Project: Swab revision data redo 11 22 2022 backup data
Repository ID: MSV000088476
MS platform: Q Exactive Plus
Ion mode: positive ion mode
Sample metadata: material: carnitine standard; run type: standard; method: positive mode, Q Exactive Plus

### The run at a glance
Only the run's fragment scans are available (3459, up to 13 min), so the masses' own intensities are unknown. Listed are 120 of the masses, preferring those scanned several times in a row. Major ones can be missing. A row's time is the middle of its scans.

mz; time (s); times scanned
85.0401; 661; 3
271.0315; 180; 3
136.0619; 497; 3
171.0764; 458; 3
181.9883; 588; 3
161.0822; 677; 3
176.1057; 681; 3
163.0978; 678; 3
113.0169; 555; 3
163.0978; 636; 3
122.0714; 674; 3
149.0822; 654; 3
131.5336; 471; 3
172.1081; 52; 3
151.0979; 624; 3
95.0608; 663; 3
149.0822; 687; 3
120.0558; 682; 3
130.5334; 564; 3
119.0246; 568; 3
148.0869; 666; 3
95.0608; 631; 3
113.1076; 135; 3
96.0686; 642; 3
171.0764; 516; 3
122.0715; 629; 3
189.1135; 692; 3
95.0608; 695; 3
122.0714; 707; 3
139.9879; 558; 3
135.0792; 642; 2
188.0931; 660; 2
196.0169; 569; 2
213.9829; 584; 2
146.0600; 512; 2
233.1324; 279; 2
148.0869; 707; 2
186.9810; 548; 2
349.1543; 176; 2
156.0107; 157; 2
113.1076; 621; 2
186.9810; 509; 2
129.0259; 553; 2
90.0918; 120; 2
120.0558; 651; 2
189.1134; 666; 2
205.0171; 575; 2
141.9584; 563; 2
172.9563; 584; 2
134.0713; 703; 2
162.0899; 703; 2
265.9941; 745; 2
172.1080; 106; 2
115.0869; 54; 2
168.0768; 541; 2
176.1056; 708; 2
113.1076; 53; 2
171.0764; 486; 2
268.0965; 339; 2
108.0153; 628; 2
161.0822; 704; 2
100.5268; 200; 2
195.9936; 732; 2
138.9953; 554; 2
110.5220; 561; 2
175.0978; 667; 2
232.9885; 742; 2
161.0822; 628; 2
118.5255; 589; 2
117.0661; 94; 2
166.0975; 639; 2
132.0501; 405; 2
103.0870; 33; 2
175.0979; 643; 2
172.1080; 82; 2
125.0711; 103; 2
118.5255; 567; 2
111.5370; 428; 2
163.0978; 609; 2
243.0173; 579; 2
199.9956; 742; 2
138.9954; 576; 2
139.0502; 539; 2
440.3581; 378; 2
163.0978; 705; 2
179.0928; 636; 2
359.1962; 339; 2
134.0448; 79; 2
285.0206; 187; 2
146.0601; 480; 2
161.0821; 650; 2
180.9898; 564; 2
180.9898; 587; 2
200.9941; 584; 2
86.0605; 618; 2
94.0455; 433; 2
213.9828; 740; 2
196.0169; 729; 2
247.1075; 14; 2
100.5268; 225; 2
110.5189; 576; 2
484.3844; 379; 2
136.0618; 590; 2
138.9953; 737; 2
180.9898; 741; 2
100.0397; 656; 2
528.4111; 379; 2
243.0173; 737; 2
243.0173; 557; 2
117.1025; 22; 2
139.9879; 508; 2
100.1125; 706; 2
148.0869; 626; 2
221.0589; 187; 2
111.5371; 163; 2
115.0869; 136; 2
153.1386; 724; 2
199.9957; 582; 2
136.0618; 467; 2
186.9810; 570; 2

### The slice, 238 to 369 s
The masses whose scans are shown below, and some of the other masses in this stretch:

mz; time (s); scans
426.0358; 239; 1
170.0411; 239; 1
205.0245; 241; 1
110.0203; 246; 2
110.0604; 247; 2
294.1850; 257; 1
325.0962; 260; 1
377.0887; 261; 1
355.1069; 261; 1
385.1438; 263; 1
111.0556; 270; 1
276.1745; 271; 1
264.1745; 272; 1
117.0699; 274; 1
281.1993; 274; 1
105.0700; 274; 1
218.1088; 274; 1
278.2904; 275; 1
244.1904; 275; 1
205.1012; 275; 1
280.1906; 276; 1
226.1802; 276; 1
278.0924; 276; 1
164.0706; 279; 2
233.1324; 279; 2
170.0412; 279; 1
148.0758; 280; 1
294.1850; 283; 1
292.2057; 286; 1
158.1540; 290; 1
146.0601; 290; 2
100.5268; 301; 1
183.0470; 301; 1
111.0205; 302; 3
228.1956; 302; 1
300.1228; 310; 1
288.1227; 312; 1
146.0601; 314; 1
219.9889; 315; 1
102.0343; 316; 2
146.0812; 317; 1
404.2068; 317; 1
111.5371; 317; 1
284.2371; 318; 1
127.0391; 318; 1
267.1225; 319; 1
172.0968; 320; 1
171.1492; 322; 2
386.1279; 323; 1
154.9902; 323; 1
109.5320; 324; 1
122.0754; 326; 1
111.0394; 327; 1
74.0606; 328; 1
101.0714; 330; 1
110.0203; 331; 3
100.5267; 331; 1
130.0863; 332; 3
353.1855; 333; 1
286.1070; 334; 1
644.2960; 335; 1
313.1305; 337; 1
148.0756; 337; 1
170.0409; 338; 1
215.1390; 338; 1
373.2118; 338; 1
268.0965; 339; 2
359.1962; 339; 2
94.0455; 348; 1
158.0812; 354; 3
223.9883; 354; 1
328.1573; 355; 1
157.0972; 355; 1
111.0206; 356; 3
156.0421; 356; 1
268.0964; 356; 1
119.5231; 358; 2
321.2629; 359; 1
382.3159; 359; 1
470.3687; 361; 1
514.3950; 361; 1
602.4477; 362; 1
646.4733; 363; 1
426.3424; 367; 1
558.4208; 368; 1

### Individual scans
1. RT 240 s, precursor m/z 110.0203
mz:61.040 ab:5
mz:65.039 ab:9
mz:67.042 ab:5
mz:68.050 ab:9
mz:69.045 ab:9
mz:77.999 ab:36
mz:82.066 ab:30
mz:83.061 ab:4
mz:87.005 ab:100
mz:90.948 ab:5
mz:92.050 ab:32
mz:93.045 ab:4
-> Small ions: 65.039 C5H5+.

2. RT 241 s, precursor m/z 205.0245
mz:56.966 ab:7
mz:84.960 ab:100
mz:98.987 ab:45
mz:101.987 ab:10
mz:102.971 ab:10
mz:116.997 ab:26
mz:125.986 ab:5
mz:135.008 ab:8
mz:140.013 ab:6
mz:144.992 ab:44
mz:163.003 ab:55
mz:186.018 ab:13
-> Reads as calcium adduct ion (CaC3H9N4O4+). (p = 0.78)

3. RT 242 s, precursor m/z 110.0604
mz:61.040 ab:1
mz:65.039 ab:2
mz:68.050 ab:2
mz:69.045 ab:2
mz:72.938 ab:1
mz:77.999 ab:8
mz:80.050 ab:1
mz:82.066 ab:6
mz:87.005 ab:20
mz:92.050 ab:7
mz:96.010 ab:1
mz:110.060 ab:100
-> Best ion formula, uncertain: C6H8NO+.

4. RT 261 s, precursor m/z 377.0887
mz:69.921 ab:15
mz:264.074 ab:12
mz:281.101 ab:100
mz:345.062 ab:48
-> Likely formula C14H18N4O5S ([M+Na]+, ion C14H18N4NaO5S+). This ion alone may not settle the call. (p = 0.90).
Peaks:
  345.062 C13H14N4NaO4S+
  281.101 C13H14N4NaO2+

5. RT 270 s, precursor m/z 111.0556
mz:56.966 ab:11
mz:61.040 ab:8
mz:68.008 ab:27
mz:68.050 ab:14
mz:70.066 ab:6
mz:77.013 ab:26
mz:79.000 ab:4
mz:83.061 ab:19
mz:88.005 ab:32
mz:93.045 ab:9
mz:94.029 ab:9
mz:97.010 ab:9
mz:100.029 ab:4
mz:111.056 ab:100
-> Likely formula C5H6N2O ([M+H]+, ion C5H7N2O+).

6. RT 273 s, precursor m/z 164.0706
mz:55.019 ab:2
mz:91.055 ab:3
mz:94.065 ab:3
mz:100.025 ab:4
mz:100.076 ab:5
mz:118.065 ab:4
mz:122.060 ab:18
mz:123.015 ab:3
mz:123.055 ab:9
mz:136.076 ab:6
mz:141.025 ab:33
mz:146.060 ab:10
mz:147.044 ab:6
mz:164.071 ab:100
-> Likely formula C9H9NO2 ([M+H]+, ion C9H10NO2+).

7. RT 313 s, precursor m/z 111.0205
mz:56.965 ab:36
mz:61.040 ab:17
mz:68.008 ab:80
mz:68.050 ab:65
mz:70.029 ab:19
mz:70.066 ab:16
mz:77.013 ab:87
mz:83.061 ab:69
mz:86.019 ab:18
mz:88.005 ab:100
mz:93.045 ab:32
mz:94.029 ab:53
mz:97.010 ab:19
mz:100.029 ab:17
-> No confident match or formula.

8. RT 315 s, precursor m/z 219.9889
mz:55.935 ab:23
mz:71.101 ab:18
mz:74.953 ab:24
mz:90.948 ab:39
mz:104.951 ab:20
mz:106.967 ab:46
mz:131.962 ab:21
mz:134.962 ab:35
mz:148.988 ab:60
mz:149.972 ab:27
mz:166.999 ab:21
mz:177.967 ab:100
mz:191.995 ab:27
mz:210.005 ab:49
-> Likely inorganic or metal-containing ion. (p = 0.80)

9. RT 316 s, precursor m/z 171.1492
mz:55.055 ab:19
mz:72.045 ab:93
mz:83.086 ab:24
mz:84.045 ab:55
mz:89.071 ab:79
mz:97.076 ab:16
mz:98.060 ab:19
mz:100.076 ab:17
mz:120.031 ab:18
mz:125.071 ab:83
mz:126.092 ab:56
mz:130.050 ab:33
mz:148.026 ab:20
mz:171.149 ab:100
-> Likely formula C9H18N2O ([M+H]+, ion C9H19N2O+). (p = 0.84).
Peaks:
  171.149 C9H19N2O+ precursor
  126.092 C7H12NO+
  100.076 C5H10NO+
  98.060 C5H8NO+
  97.076 C5H9N2+
  89.071 C3H9N2O+
  84.045 C4H6NO+
  83.086 C6H11+
  72.045 C3H6NO+
  55.055 C4H7+

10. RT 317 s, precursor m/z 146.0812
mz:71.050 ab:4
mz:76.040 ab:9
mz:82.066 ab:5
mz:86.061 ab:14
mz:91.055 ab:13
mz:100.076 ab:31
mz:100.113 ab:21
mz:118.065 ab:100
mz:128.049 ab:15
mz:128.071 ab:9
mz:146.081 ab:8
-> Likely formula C6H11NO3 ([M+H]+, ion C6H12NO3+).

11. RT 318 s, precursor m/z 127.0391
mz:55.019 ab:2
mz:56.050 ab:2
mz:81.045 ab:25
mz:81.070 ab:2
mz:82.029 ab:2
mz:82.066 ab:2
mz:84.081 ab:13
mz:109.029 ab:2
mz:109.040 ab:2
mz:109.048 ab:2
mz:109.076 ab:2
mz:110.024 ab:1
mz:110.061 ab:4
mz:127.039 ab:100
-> Small ions: 109.029 C6H5O2+, 82.029 C4H4NO+, 81.045 C4H5N2+, 55.019 C3H3O+.

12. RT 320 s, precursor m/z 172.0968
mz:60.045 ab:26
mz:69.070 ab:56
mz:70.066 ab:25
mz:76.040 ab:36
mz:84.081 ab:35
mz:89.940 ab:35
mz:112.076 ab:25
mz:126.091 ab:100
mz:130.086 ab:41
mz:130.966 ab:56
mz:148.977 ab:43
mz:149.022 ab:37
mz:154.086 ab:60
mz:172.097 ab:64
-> Likely formula C8H13NO3 ([M+H]+, ion C8H14NO3+). (p = 0.87).
Peaks:
  172.097 C8H14NO3+ precursor
  154.086 C8H12NO2+
  130.086 C6H12NO2+
  126.091 C7H12NO+
  112.076 C6H10NO+
  84.081 C5H10N+
  76.040 C2H6NO2+
  70.066 C4H8N+
  69.070 C5H9+
  60.045 C2H6NO+

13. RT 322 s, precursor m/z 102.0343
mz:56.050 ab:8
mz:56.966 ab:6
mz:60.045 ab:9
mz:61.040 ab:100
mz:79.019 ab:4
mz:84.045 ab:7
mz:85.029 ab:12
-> Unassigned.

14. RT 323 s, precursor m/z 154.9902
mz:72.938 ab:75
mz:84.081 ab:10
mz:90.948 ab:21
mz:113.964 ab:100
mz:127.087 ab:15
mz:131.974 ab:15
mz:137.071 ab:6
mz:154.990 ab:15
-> Likely inorganic or metal-containing ion. (p = 0.80)

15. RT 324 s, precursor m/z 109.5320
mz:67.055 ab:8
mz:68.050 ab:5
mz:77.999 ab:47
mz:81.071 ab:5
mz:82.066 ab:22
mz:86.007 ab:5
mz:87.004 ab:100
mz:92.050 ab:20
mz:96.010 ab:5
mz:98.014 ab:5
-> Not annotated.

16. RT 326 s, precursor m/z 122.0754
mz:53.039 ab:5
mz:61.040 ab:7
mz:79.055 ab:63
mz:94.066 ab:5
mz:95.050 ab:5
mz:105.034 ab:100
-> No confident match or formula.

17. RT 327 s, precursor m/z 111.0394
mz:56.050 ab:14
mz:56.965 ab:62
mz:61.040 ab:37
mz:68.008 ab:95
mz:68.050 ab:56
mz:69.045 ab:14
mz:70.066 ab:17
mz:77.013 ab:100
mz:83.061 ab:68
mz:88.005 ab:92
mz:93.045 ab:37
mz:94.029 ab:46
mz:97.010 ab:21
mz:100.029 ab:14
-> No confident match or formula.

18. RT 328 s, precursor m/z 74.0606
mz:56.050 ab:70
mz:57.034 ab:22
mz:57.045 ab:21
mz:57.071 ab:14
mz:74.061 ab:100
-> Likely formula C3H7NO ([M+H]+, ion C3H8NO+). (p = 0.93).
Peaks:
  74.061 C3H8NO+ precursor
  57.034 C3H5O+
  56.050 C3H6N+
Possible structures for C3H7NO [M+H]+ (probability):
  0.24 Aminoacetone, CC(=O)CN
  0.06 Acetone oxime, CC(C)=NO
  0.03 N-Methylacetamide, CNC(C)=O
  0.03 3-Aminopropanal, NCCC=O
  0.64 none of these

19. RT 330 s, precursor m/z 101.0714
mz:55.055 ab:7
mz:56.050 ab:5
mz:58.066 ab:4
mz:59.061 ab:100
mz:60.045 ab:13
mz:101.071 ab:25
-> Likely formula C4H8N2O ([M+H]+, ion C4H9N2O+). (p = 0.81). Class: Carboxylic acids and derivatives.
Peaks:
  101.071 C4H9N2O+ precursor
  60.045 C2H6NO+
  59.061 C2H7N2+
  58.066 C3H8N+
  56.050 C3H6N+
Possible structures for C4H8N2O [M+H]+ (probability):
  0.10 N-(1-aminoethylidene)acetamide, CC(=O)N=C(C)N
  0.05 N-(methyliminomethyl)acetamide, CN=CNC(C)=O
  0.85 none of these

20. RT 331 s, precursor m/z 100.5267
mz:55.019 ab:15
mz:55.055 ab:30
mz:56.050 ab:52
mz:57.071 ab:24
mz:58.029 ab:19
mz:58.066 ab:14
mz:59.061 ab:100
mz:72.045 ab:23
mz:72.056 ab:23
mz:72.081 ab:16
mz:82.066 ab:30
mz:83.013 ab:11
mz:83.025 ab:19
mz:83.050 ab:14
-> Unassigned.

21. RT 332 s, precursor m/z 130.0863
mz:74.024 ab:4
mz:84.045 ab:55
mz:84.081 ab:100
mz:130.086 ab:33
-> Tentatively Pipecolic acid, O=C(O)C1CCCCN1 (C6H11NO2, [M+H]+). (p = 0.70).
Peaks:
  130.086 C6H12NO2+ precursor
  84.081 C5H10N+
  84.045 C4H6NO+
  74.024 C2H4NO2+
Possible structures for C6H11NO2 [M+H]+ (probability):
  0.70 Pipecolic acid, O=C(O)C1CCCCN1
  0.30 none of these

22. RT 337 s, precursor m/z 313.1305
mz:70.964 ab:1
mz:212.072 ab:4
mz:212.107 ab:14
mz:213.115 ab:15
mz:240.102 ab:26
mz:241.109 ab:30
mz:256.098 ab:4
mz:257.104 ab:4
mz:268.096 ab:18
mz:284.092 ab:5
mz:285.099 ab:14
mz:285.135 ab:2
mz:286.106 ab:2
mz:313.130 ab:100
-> Neutral losses: C2H4 to 285.099. Ranked ion formulas (unconfirmed): C16H17N4O3+, score 0.19.

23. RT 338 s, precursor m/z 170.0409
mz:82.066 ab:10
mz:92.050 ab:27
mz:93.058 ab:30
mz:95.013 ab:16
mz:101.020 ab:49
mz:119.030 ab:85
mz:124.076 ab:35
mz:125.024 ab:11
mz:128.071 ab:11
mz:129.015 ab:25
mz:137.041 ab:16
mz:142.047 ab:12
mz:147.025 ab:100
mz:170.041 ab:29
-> Neutral losses: CO to 142.047. Small ions: 95.013 C5H3O2+.

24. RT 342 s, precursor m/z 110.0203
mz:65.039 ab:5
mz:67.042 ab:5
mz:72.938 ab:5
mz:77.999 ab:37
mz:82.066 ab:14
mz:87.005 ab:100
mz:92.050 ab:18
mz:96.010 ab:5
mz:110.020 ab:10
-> Not annotated.

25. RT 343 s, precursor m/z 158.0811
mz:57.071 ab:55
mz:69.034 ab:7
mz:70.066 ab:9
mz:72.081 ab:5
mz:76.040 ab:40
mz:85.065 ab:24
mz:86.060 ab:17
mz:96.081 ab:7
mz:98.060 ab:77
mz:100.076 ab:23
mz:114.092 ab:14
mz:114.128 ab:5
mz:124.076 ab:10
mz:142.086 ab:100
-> Composition C7H12NO3+; not identified further. (p = 1.00).
Peaks:
  114.092 C6H12NO+
  100.076 C5H10NO+
  98.060 C5H8NO+
  96.081 C6H10N+
  86.060 C4H8NO+
  85.065 C5H9O+
  76.040 C2H6NO2+
  72.081 C4H10N+
  70.066 C4H8N+
  69.034 C4H5O+
  57.071 C4H9+

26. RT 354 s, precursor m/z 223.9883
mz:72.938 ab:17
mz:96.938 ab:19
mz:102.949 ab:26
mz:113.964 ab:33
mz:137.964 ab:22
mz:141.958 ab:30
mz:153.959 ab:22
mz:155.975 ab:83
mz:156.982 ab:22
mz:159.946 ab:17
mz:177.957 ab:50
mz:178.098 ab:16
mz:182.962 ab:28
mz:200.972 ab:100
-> Likely inorganic or metal-containing ion. (p = 0.80)

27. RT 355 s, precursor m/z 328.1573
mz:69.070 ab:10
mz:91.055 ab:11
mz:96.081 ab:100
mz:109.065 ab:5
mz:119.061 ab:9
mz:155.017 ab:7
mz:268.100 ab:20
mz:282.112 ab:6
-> Small ions: 119.061 C7H7N2+, 96.081 C6H10N+, 91.055 C7H7+, 69.070 C5H9+.

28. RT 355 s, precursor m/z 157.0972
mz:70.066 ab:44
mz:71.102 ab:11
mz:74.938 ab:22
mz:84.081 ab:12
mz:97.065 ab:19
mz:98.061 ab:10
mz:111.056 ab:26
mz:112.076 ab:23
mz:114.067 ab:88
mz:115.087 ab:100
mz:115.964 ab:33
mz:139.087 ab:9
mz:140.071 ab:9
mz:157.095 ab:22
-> Likely formula C7H12N2O2 ([M+H]+, ion C7H13N2O2+). (p = 0.82).
Peaks:
  140.071 C7H10NO2+
  139.087 C7H11N2O+
  115.087 C5H11N2O+
  112.076 C6H10NO+
  111.056 C5H7N2O+
  98.061 C5H8NO+
  97.065 C6H9O+
  84.081 C5H10N+
  70.066 C4H8N+

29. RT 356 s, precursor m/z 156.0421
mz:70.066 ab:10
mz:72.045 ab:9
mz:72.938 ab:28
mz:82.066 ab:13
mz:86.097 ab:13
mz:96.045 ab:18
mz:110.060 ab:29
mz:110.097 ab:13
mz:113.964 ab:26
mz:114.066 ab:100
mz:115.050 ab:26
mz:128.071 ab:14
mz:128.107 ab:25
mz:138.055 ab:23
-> Best ion formula, uncertain: C3H11NO4P+. This spectrum alone may not be enough to confirm it. Much of the strong signal is not assigned to this ion.

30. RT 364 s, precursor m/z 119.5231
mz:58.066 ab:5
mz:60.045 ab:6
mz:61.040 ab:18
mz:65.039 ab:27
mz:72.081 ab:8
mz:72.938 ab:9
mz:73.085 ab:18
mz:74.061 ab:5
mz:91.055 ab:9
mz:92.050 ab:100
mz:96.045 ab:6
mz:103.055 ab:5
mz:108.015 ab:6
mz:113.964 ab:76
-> Unassigned.

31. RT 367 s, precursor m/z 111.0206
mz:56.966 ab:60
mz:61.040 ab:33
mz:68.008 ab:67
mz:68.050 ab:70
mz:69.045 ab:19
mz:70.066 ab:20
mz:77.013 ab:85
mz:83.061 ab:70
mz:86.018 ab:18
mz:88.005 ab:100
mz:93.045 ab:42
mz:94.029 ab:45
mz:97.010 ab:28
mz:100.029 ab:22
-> Not annotated.

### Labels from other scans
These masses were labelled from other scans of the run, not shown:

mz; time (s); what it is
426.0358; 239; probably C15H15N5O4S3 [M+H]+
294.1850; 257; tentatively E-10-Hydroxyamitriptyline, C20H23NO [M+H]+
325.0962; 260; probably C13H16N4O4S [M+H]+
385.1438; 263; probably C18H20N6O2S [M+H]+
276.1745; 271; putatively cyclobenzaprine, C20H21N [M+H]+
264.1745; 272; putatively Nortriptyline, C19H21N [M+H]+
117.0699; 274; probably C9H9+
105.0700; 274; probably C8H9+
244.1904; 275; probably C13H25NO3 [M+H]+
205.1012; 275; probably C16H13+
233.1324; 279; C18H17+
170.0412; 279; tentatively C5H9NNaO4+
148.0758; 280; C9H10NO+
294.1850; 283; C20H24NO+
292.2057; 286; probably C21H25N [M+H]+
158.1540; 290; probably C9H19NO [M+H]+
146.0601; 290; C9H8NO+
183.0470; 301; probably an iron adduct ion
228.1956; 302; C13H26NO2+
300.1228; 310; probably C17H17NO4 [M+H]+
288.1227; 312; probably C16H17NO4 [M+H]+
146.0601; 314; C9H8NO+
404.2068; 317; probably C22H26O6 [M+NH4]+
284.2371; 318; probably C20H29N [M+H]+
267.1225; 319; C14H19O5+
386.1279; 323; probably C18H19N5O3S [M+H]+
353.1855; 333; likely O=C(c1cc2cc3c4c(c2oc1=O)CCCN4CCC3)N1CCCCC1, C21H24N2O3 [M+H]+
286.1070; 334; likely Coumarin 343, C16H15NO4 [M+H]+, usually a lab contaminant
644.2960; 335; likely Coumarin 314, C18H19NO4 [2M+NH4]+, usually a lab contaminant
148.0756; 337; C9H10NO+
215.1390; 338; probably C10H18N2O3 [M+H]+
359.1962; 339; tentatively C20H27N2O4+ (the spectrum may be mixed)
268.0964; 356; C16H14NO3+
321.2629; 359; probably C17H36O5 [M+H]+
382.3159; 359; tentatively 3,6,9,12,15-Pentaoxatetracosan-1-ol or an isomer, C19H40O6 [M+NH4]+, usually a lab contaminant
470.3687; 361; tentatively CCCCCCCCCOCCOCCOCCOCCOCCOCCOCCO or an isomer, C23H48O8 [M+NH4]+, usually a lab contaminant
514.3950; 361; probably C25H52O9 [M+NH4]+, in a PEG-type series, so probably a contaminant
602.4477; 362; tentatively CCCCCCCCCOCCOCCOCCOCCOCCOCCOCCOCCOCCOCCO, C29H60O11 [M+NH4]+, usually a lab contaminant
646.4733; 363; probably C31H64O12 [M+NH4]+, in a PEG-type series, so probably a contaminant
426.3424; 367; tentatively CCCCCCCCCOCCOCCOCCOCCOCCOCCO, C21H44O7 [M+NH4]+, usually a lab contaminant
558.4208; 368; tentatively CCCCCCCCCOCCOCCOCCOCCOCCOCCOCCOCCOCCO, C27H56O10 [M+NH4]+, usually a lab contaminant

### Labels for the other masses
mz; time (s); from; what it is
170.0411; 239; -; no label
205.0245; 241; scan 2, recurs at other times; probably a calcium adduct ion (perhaps background, or a peak's tail)
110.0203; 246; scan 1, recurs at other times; no label (perhaps background, or a peak's tail)
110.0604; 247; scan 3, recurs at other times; tentatively C6H8NO+ (perhaps background, or a peak's tail)
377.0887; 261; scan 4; probably C14H18N4O5S [M+Na]+
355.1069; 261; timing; probably [M+H]+ of the molecule that gives 377.0887 (C14H18N4O5S)
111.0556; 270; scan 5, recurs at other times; probably C5H6N2O [M+H]+ (perhaps background, or a peak's tail)
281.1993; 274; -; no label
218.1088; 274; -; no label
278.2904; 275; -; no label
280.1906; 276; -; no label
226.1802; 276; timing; probably [M+H-H2O]+ of the molecule that gives 244.1904 (C13H25NO3)
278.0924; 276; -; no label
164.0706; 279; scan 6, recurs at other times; probably C9H9NO2 [M+H]+ (perhaps background, or a peak's tail)
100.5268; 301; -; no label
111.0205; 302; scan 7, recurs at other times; no label (perhaps background, or a peak's tail)
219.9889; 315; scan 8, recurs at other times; probably an inorganic or metal-containing ion (perhaps background, or a peak's tail)
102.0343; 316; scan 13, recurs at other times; no label (perhaps background, or a peak's tail)
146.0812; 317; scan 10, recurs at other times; probably C6H11NO3 [M+H]+ (perhaps background, or a peak's tail)
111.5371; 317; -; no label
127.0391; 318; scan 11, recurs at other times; no label (perhaps background, or a peak's tail)
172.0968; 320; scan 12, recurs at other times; probably C8H13NO3 [M+H]+ (perhaps background, or a peak's tail)
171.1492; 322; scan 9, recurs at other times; probably C9H18N2O [M+H]+ (perhaps background, or a peak's tail)
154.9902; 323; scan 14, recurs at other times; probably an inorganic or metal-containing ion (perhaps background, or a peak's tail)
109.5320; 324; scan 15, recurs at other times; no label (perhaps background, or a peak's tail)
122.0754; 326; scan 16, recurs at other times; no label (perhaps background, or a peak's tail)
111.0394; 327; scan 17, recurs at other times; no label (perhaps background, or a peak's tail)
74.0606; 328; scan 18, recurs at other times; probably C3H7NO [M+H]+ (perhaps background, or a peak's tail)
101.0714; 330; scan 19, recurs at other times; probably C4H8N2O [M+H]+ (perhaps background, or a peak's tail)
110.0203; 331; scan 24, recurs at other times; no label (perhaps background, or a peak's tail)
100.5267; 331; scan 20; no label
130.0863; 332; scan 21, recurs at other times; tentatively Pipecolic acid, C6H11NO2 [M+H]+ (perhaps background, or a peak's tail)
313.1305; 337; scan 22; no label
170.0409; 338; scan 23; no label
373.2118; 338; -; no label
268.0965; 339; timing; probably [M+H-H2O]+ of the molecule that gives 286.1070 (likely Coumarin 343), usually a lab contaminant
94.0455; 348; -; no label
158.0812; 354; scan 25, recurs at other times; C7H12NO3+ (perhaps background, or a peak's tail)
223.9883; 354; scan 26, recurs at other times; probably an inorganic or metal-containing ion (perhaps background, or a peak's tail)
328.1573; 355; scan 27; no label
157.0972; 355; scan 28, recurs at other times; probably C7H12N2O2 [M+H]+ (perhaps background, or a peak's tail)
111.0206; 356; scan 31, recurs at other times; no label (perhaps background, or a peak's tail)
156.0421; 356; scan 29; tentatively C3H11NO4P+ (the spectrum may be mixed)
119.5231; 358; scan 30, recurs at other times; no label (perhaps background, or a peak's tail)

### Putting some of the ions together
- At 261 s, 2 masses probably come from one molecule, C14H18N4O5S: 377.0887 [M+Na]+ and 355.1069 [M+H]+.
- At 275 s, 2 masses probably come from one molecule, C13H25NO3: 244.1904 [M+H]+ and 226.1802 [M+H-H2O]+.
- At 334 s, 2 masses probably come from one molecule, likely Coumarin 343 (C16H15NO4), usually a lab contaminant: 286.1070 [M+H]+ and 268.0965 [M+H-H2O]+.